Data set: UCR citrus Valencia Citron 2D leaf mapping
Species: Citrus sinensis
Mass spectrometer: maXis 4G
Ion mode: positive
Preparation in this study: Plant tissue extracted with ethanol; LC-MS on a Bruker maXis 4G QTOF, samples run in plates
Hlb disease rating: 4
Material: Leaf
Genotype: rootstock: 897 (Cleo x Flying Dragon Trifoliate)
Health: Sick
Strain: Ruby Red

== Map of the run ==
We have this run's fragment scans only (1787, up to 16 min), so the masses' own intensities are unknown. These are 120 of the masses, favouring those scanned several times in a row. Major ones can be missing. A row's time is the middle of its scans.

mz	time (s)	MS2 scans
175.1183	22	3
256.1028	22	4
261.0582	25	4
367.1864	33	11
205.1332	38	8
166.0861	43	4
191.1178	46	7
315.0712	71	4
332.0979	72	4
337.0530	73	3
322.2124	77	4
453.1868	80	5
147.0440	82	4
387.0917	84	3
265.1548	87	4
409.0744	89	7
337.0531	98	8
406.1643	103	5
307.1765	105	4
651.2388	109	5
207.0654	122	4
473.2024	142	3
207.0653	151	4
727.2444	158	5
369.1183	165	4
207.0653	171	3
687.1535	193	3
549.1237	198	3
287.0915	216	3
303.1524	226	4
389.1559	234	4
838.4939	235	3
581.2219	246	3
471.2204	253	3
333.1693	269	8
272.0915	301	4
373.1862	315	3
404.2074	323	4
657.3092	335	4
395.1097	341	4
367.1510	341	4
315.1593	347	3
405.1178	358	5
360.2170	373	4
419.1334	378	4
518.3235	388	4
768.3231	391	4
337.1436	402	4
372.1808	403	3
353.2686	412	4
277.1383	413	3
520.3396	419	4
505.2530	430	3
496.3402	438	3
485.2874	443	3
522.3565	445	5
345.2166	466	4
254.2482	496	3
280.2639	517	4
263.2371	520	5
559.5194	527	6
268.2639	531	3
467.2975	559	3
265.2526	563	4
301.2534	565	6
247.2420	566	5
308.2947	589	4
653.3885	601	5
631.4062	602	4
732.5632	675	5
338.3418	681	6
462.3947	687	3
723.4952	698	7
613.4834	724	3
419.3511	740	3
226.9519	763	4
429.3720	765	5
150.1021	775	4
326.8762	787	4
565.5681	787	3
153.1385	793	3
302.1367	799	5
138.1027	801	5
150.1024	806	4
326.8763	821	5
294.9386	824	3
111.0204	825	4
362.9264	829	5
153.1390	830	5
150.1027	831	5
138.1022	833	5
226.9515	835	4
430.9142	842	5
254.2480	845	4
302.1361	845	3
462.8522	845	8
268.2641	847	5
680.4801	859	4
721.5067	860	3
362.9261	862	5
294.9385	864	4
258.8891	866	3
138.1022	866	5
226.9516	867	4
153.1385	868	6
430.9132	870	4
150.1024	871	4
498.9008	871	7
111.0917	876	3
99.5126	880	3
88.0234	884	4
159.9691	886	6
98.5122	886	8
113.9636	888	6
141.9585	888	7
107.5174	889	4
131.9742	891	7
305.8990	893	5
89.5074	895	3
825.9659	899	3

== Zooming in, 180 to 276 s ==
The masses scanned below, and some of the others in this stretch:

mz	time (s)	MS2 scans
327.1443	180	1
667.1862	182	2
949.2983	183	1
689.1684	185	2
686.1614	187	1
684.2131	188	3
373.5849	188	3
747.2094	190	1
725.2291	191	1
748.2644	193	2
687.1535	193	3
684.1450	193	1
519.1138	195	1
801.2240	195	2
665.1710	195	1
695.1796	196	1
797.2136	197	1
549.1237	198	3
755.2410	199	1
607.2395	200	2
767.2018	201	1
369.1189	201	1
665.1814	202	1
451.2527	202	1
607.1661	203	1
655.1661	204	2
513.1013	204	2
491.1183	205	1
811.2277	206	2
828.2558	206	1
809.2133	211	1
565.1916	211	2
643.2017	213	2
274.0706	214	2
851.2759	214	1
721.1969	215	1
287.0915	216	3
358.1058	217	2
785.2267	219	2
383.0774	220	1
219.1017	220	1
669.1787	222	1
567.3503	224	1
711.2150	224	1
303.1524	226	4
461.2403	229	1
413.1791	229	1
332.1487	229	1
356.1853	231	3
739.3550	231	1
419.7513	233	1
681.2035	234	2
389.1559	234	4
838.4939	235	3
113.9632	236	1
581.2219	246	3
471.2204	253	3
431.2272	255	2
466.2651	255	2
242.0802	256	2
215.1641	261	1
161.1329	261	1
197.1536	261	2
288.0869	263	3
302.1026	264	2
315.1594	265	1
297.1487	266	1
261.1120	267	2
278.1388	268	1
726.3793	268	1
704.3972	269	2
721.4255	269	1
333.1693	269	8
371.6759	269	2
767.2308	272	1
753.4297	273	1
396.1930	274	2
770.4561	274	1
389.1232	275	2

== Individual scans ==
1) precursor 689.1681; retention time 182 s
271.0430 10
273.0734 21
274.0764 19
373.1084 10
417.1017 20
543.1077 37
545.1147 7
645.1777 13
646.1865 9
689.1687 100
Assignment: Ion formula C30H34NaO17+; adduct and structure open.
Annotated peaks: 271.0430: C9H12NaO8+; 273.0734: C13H14NaO5+; 373.1084: C23H17O5+; 417.1017: C15H22NaO12+; 645.1777: C29H34NaO15+ loss of CO2; 689.1687: precursor

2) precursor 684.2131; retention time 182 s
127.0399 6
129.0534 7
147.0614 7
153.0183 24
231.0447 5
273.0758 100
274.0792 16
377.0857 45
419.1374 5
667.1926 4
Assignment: Ion C30H38NO17+, likely [M+NH4]+ of C30H34O17; structure open.
Candidates for C30H34O17 [M+NH4]+, with the chance of each: 6''-O-Malonylnaringin, CC1OC(OC2C(Oc3cc(O)c4c(c3)OC(c3ccc(O)cc3)CC4=O)OC(COC(=O)CC(=O)O)C(O)C2O)C(O)C(O)C1O (11%); CC1OC(Oc2ccc(C3CC(=O)c4c(O)cc(OC5OC(COC(=O)CC(=O)O)C(O)C(O)C5O)cc4O3)cc2)C(O)C(O)C1O (in silico) (4%); not listed (85%)
Annotated peaks: 127.0399: C6H7O3+; 153.0183: C7H5O4+; 273.0758: C15H13O5+

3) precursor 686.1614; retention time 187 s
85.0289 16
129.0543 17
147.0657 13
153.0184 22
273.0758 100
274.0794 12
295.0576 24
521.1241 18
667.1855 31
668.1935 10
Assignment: Small ions: 147.0657 C6H11O4+, 129.0543 C6H9O3+, 85.0289 C4H5O2+. No confident formula. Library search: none.

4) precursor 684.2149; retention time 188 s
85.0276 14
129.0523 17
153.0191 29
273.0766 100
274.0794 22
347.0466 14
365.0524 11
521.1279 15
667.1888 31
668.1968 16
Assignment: Tentatively 6''-O-Malonylnaringin, CC1OC(OC2C(Oc3cc(O)c4c(c3)OC(c3ccc(O)cc3)CC4=O)OC(COC(=O)CC(=O)O)C(O)C2O)C(O)C(O)C1O or a related isomer (C30H34O17, [M+NH4]+). Likely class: Flavonoids.
Annotated peaks: 85.0276: C4H5O2+; 153.0191: C7H5O4+; 273.0766: C15H13O5+; 347.0466: C9H15O14+; 365.0524: C19H11NO7+•; 521.1279: C24H25O13+; 667.1888: C30H35O17+ loss of NH3; 668.1968: C30H36O17+•

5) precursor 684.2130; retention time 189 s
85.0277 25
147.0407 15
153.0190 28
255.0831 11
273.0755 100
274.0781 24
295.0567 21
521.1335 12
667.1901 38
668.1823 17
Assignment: Tentatively 6''-O-Malonylnaringin, CC1OC(OC2C(Oc3cc(O)c4c(c3)OC(c3ccc(O)cc3)CC4=O)OC(COC(=O)CC(=O)O)C(O)C2O)C(O)C(O)C1O or a related isomer (C30H34O17, [M+NH4]+). Likely class: Flavonoids.
Annotated peaks: 85.0277: C4H5O2+; 153.0190: C7H5O4+; 273.0755: C15H13O5+; 521.1335: C27H23NO10+•; 668.1823: C29H34NO17+ loss of CH4

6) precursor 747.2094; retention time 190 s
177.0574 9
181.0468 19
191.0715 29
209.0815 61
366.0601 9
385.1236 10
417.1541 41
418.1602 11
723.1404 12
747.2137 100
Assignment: Tentatively Melitidin, CC1OC(OC2C(Oc3cc(O)c4c(c3)OC(c3ccc(O)cc3)CC4=O)OC(COC(=O)CC(C)(O)CC(=O)O)C(O)C2O)C(O)C(O)C1O or a related isomer (C33H40O18, [M+Na]+). Another ion of the same compound would help confirm this.
Annotated peaks: 181.0468: C7H10NaO4+; 209.0815: C11H13O4+; 385.1236: C28H17O2+; 417.1541: C22H25O8+; 747.2137: precursor

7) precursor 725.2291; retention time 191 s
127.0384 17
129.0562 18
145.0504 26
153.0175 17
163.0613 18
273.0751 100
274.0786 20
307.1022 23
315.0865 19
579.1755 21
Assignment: Comes out with scan 6, and the two masses fit one molecule, C33H40O18, as [M+Na]+ there and [M+H]+ here. Tentatively Melitidin, CC1OC(OC2C(Oc3cc(O)c4c(c3)OC(c3ccc(O)cc3)CC4=O)OC(COC(=O)CC(C)(O)CC(=O)O)C(O)C2O)C(O)C(O)C1O or a related isomer (C33H40O18, [M+H]+). A better scan would help confirm this.
Candidates for C33H40O18 [M+H]+, with the chance of each: Melitidin, CC1OC(OC2C(Oc3cc(O)c4c(c3)OC(c3ccc(O)cc3)CC4=O)OC(COC(=O)CC(C)(O)CC(=O)O)C(O)C2O)C(O)C(O)C1O (29%); CC1OC(OC2C(Oc3cc(O)c4c(c3)OC(c3ccc(O)cc3)CC4=O)OC(CO)C(OC(=O)CC(C)(O)CC(=O)O)C2O)C(O)C(O)C1O (7%); CC1OC(OC2C(O)C(Oc3cc(O)c4c(c3)OC(c3ccc(O)cc3)CC4=O)OC(CO)C2OC(=O)CC(C)(O)CC(=O)O)C(O)C(O)C1O (4%); not listed (60%)
Annotated peaks: 127.0384: C6H7O3+; 145.0504: C6H9O4+; 153.0175: C7H5O4+; 273.0751: C15H13O5+; 307.1022: C12H19O9+; 315.0865: C17H15O6+

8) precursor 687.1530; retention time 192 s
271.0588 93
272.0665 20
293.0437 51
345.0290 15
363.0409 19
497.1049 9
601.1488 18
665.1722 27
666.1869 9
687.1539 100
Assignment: Tentatively Apigenin 7-(6''-malonylneohesperidoside), CC1OC(OC2C(Oc3cc(O)c4c(=O)cc(-c5ccc(O)cc5)oc4c3)OC(COC(=O)CC(=O)O)C(O)C2O)C(O)C(O)C1O or a related isomer (C30H32O17, [M+Na]+). Likely class: Flavonoids.
Annotated peaks: 271.0588: C13H12NaO5+; 272.0665: C13H13NaO5+•; 497.1049: C23H22NaO11+; 687.1539: precursor

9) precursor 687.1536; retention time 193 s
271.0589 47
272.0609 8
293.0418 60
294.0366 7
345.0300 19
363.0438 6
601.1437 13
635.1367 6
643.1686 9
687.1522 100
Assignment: Tentative composition C30H32NaO17+.
Annotated peaks: 271.0589: C13H12NaO5+; 293.0418: C15H10NaO5+; 294.0366: C13H10O8+•; 345.0300: C9H13O14+; 687.1522: precursor

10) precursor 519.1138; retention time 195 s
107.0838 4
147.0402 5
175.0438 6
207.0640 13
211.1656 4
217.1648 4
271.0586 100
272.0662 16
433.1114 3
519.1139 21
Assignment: Ion C24H23O13+, likely [M+H]+ of C24H22O13; structure open.

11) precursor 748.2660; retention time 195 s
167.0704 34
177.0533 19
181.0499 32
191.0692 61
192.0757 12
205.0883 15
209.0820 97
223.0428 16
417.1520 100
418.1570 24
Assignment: Tentative composition C32H46NO19+. A better scan would help confirm this.

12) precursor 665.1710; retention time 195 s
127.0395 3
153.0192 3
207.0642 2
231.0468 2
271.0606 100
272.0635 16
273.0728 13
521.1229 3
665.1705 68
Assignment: Comes out with scan 8, and the two masses fit one molecule, C30H32O17, as [M+Na]+ there and [M+H]+ here. Tentatively Apigenin 7-(6''-malonylneohesperidoside), CC1OC(OC2C(Oc3cc(O)c4c(=O)cc(-c5ccc(O)cc5)oc4c3)OC(COC(=O)CC(=O)O)C(O)C2O)C(O)C(O)C1O or a related isomer (C30H32O17, [M+H]+).
Candidates for C30H32O17 [M+H]+, with the chance of each: Apigenin 7-(6''-malonylneohesperidoside), CC1OC(OC2C(Oc3cc(O)c4c(=O)cc(-c5ccc(O)cc5)oc4c3)OC(COC(=O)CC(=O)O)C(O)C2O)C(O)C(O)C1O (29%); not listed (71%)
Annotated peaks: 271.0606: C15H11O5+; 665.1705: precursor

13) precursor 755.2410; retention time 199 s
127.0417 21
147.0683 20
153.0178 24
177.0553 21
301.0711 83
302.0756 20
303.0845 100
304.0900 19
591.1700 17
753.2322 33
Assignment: Ion formula C34H43O19+; adduct and structure open. A better scan would help confirm this.

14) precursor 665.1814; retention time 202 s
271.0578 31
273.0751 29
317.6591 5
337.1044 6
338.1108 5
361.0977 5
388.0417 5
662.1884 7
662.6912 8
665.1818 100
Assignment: Tentative composition C32H34NaO14+. Another ion of the same compound would help confirm this.
Annotated peaks: 271.0578: C13H12NaO5+; 273.0751: C15H13O5+; 337.1044: C18H18NaO5+; 361.0977: C11H21O13+; 665.1818: precursor

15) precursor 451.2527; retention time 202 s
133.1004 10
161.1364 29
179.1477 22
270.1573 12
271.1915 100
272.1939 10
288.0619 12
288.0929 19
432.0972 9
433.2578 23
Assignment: Tentative composition C21H39O10+. A better scan would help confirm this. Some main peaks are unassigned, so the spectrum may be mixed.

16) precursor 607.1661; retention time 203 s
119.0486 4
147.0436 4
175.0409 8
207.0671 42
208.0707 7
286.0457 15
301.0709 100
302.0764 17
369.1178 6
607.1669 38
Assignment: Ion C28H31O15+, likely [M+H]+ of C28H30O15; structure open. Likely class: Flavonoids.
Candidates for C28H30O15 [M+H]+, with the chance of each: COc1cc(-c2cc(=O)c3c(O)cc(O)cc3o2)ccc1OC1OC(COC(=O)CC(C)(O)CC(=O)O)C(O)C(O)C1O (6%); Oxytroflavoside D, COc1cc(O)c2c(=O)c(OC3OC(COC(=O)CC(C)(O)CC(=O)O)C(O)C(O)C3O)c(-c3ccc(O)cc3)oc2c1 (4%); not listed (90%)
Annotated peaks: 147.0436: C9H7O2+; 301.0709: C16H13O6+; 369.1178: C17H21O9+; 607.1669: precursor

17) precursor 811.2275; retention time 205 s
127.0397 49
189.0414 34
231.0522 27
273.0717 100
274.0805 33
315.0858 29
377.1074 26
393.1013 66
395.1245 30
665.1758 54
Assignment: Ion formula C36H43O21+; adduct and structure open. A better scan would help confirm this.

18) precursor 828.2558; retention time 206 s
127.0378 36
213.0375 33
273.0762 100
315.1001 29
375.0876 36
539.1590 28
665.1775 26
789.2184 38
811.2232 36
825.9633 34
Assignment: Tentative composition C36H46NO21+. Another ion of the same compound would help confirm this.

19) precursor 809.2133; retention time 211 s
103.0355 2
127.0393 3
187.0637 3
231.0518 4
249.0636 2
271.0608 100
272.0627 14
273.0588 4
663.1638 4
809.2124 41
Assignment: Tentative composition C36H41O21+.
Annotated peaks: 271.0608: C15H11O5+; 809.2124: precursor

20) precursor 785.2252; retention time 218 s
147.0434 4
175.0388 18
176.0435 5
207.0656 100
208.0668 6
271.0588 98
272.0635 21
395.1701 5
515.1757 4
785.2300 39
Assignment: Ion C38H41O18+, likely [M+H]+ of C38H40O18; structure open.

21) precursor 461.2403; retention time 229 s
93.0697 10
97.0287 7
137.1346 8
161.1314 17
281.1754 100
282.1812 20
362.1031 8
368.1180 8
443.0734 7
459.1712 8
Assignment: Small ions: 97.0287 C5H5O2+, 93.0697 C7H9+. No confident formula. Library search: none.

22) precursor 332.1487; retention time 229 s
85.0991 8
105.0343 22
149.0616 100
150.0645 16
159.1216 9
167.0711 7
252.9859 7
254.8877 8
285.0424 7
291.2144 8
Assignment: Tentative composition C18H22NO5+. A better scan would help confirm this. Some main peaks are unassigned, so the spectrum may be mixed.

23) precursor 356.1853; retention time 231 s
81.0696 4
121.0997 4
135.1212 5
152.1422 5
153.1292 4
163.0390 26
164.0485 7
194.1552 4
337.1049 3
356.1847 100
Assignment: Tentative composition C21H26NO4+.

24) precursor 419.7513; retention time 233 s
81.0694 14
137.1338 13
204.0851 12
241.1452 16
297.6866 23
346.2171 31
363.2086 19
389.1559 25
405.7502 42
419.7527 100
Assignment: Small ions: 81.0694 C6H9+. No confident formula. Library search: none.

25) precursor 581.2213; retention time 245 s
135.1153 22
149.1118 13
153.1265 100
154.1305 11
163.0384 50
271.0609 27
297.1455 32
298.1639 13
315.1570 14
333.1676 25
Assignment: Tentative composition C26H38NaO13+.
Annotated peaks: 163.0384: C9H7O3+; 271.0609: C15H11O5+; 297.1455: C17H22NaO3+; 315.1570: C17H24NaO4+; 333.1676: C17H26NaO5+

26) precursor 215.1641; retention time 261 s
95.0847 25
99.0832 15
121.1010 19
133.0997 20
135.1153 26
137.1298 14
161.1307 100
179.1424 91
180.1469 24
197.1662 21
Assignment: Ion C12H23O3+, likely [M+H]+ of C12H22O3; structure open.

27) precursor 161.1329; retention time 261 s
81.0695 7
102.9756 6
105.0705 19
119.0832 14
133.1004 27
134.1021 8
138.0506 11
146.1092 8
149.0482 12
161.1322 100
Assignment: Ion formula C12H17+; adduct and structure open. A better scan would help confirm this.
Candidates for C12H18O [M+H-H2O]+, with the chance of each: CC1(C)C2CC=C(C3(O)CC3)C1C2 (12%); 2-ethenyl-6-ethylidenebicyclo[2.2.2]octan-2-ol, C=CC1(O)CC2CCC1C(=CC)C2 (7%); not listed (81%)
Annotated peaks: 81.0695: C6H9+ loss of C6H8; 105.0705: C8H9+ loss of C4H8; 133.1004: C10H13+ loss of C2H4; 146.1092: C11H14+•; 161.1322: precursor

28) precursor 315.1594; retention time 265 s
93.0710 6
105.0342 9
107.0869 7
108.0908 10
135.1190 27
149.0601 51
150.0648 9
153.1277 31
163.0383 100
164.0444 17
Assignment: Ion C19H23O4+, likely [M+H]+ of C19H22O4; structure open. A better scan would help confirm this.
Annotated peaks: 93.0710: C7H9+; 105.0342: C7H5O+; 149.0601: C9H9O2+; 153.1277: C10H17O+; 163.0383: C9H7O3+

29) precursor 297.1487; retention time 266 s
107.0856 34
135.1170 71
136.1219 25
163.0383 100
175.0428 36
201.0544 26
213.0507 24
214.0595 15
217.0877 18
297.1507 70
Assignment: Appears at about the same time as scan 28, and together they fit one molecule, C19H22O4, as [M+H]+ there and [M+H-H2O]+ here. Going by this scan only: Small ions: 135.1170 C10H15+, 107.0856 C8H11+. No confident formula. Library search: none.

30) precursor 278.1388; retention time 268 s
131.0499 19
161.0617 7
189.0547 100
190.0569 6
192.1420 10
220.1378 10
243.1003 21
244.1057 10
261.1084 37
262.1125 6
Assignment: Ion formula C15H20NO4+; adduct and structure open. Likely class: Coumarins and derivatives.
Annotated peaks: 131.0499: C9H7O+; 189.0547: C11H9O3+ loss of C4H11NO

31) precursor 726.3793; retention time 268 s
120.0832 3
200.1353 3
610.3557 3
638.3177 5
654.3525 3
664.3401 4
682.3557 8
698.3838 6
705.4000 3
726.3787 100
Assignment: Ion C34H53N7NaO9+, likely [M+Na]+ of C34H53N7O9; structure open. Another ion of the same compound would help confirm this.
Annotated peaks: 654.3525: C34H48N5O8+; 698.3838: C33H53N7NaO8+ loss of CO; 726.3787: precursor

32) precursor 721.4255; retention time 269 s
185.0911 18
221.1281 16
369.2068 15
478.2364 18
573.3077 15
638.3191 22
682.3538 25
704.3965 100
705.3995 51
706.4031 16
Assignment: Comes out with scan 31, and the two masses fit one molecule, C34H53N7O9, as [M+Na]+ there and [M+NH4]+ here. So this ion is probably C34H57N8O9+.
Annotated peaks: 185.0911: C6H11N5O2+•; 221.1281: C12H17N2O2+; 704.3965: C34H54N7O9+ loss of NH3

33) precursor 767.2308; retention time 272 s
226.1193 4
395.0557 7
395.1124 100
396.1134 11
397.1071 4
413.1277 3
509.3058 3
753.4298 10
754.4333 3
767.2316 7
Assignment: Ion formula C40H40NaO14+; adduct and structure open.
Annotated peaks: 395.1124: C22H19O7+; 397.1071: C25H17O5+; 767.2316: precursor

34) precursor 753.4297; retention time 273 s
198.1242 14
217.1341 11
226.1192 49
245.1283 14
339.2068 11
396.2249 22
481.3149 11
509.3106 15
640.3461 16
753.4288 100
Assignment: Ion C38H57N8O8+, likely [M+H]+ of C38H56N8O8; structure open. Likely class: Carboxylic acids and derivatives.
Annotated peaks: 198.1242: C9H16N3O2+; 217.1341: C13H17N2O+; 226.1192: C10H16N3O3+; 245.1283: C14H17N2O2+; 339.2068: C21H27N2O2+; 396.2249: C18H30N5O5+; 509.3106: C28H45O8+; 640.3461: C32H46N7O7+; 753.4288: precursor

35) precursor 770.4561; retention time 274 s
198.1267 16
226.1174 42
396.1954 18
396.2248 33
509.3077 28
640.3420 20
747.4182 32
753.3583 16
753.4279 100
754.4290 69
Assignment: Comes out with scan 34, and the two masses fit one molecule, C38H56N8O8, as [M+H]+ there and [M+NH4]+ here. So this ion is probably C38H60N9O8+.
Annotated peaks: 226.1174: C8H14N6O2+•; 509.3077: C24H41N6O6+; 753.4279: C38H57N8O8+ loss of NH3

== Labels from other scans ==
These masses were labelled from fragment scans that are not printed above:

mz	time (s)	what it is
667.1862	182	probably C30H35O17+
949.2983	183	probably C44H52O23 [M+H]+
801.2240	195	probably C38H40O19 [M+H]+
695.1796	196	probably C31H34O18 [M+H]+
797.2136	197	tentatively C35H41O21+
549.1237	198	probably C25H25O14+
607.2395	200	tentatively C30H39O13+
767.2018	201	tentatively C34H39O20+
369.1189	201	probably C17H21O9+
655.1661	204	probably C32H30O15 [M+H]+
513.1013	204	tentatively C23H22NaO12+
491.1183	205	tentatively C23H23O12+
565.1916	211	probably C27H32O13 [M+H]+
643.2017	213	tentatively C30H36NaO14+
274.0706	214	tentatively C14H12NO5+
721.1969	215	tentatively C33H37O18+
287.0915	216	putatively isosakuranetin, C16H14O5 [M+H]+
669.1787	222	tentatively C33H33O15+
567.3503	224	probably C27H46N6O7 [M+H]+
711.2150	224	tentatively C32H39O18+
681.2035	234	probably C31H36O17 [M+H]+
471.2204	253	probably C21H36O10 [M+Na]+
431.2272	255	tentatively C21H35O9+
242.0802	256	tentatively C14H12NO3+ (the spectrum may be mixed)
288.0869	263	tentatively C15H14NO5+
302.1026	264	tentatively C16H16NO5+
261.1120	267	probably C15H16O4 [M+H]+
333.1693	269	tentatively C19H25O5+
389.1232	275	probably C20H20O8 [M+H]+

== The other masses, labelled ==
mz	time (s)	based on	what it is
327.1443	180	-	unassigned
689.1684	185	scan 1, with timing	probably [M+Na]+ of the molecule that gives 684.2131 (tentatively 6''-O-Malonylnaringin or an isomer)
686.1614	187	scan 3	unassigned
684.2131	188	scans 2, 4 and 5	tentatively 6''-O-Malonylnaringin or an isomer, C30H34O17 [M+NH4]+
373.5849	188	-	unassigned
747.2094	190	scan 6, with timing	probably [M+Na]+ of the molecule that gives 725.2291 (tentatively Melitidin or an isomer)
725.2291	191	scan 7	tentatively Melitidin or an isomer, C33H40O18 [M+H]+
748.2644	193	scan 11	tentatively C32H46NO19+
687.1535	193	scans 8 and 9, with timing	probably [M+Na]+ of the molecule that gives 665.1710 (tentatively Apigenin 7-(6''-malonylneohesperidoside) or an isomer)
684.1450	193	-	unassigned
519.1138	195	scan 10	probably C24H22O13 [M+H]+
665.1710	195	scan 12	tentatively Apigenin 7-(6''-malonylneohesperidoside) or an isomer, C30H32O17 [M+H]+
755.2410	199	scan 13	probably C34H43O19+
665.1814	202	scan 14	tentatively C32H34NaO14+
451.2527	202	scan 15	tentatively C21H39O10+ (the spectrum may be mixed)
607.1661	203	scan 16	probably C28H30O15 [M+H]+
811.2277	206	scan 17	probably C36H43O21+
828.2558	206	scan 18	tentatively C36H46NO21+
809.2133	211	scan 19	tentatively C36H41O21+
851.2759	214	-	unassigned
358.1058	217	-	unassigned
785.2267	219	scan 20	probably C38H40O18 [M+H]+
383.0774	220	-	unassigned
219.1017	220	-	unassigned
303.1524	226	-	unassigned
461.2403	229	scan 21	unassigned
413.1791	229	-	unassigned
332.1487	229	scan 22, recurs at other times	tentatively C18H22NO5+ (the spectrum may be mixed) (perhaps background, or a peak's tail)
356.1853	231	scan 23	tentatively C21H26NO4+
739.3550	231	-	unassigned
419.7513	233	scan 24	unassigned
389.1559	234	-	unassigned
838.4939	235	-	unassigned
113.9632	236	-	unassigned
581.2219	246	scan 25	tentatively C26H38NaO13+
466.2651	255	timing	probably [M+NH4]+ of the molecule that gives 471.2204 (C21H36O10)
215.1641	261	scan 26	probably C12H22O3 [M+H]+
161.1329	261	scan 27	probably C12H17+
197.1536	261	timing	probably [M+H-H2O]+ of the molecule that gives 215.1641 (C12H22O3)
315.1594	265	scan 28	probably C19H22O4 [M+H]+
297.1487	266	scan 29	unassigned
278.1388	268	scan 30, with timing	probably [M+NH4]+ of the molecule that gives 261.1120 (C15H16O4)
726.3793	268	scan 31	probably C34H53N7O9 [M+Na]+
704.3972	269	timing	probably [M+H]+ of the molecule that gives 726.3793 (C34H53N7O9)
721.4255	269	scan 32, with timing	probably [M+NH4]+ of the molecule that gives 726.3793 (C34H53N7O9)
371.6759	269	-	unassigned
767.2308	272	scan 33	C40H40NaO14+
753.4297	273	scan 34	probably C38H56N8O8 [M+H]+
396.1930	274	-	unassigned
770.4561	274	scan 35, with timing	probably [M+NH4]+ of the molecule that gives 753.4297 (C38H56N8O8)

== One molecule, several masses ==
- At 188 s, 2 masses probably come from one molecule, tentatively 6''-O-Malonylnaringin or an isomer (C30H34O17): 684.2131 [M+NH4]+ and 689.1684 [M+Na]+.
- At 191 s, 2 masses probably come from one molecule, tentatively Melitidin or an isomer (C33H40O18): 725.2291 [M+H]+ and 747.2094 [M+Na]+.
- At 195 s, 2 masses probably come from one molecule, tentatively Apigenin 7-(6''-malonylneohesperidoside) or an isomer (C30H32O17): 665.1710 [M+H]+ and 687.1535 [M+Na]+.
- At 253 s, 2 masses probably come from one molecule, C21H36O10: 471.2204 [M+Na]+ and 466.2651 [M+NH4]+.
- At 261 s, 2 masses probably come from one molecule, C12H22O3: 215.1641 [M+H]+ and 197.1536 [M+H-H2O]+.
- At 267 s, 2 masses probably come from one molecule, C15H16O4: 261.1120 [M+H]+ and 278.1388 [M+NH4]+.
- At 268 s, 3 masses probably come from one molecule, C34H53N7O9: 726.3793 [M+Na]+, 704.3972 [M+H]+ and 721.4255 [M+NH4]+.
- At 273 s, 2 masses probably come from one molecule, C38H56N8O8: 753.4297 [M+H]+ and 770.4561 [M+NH4]+.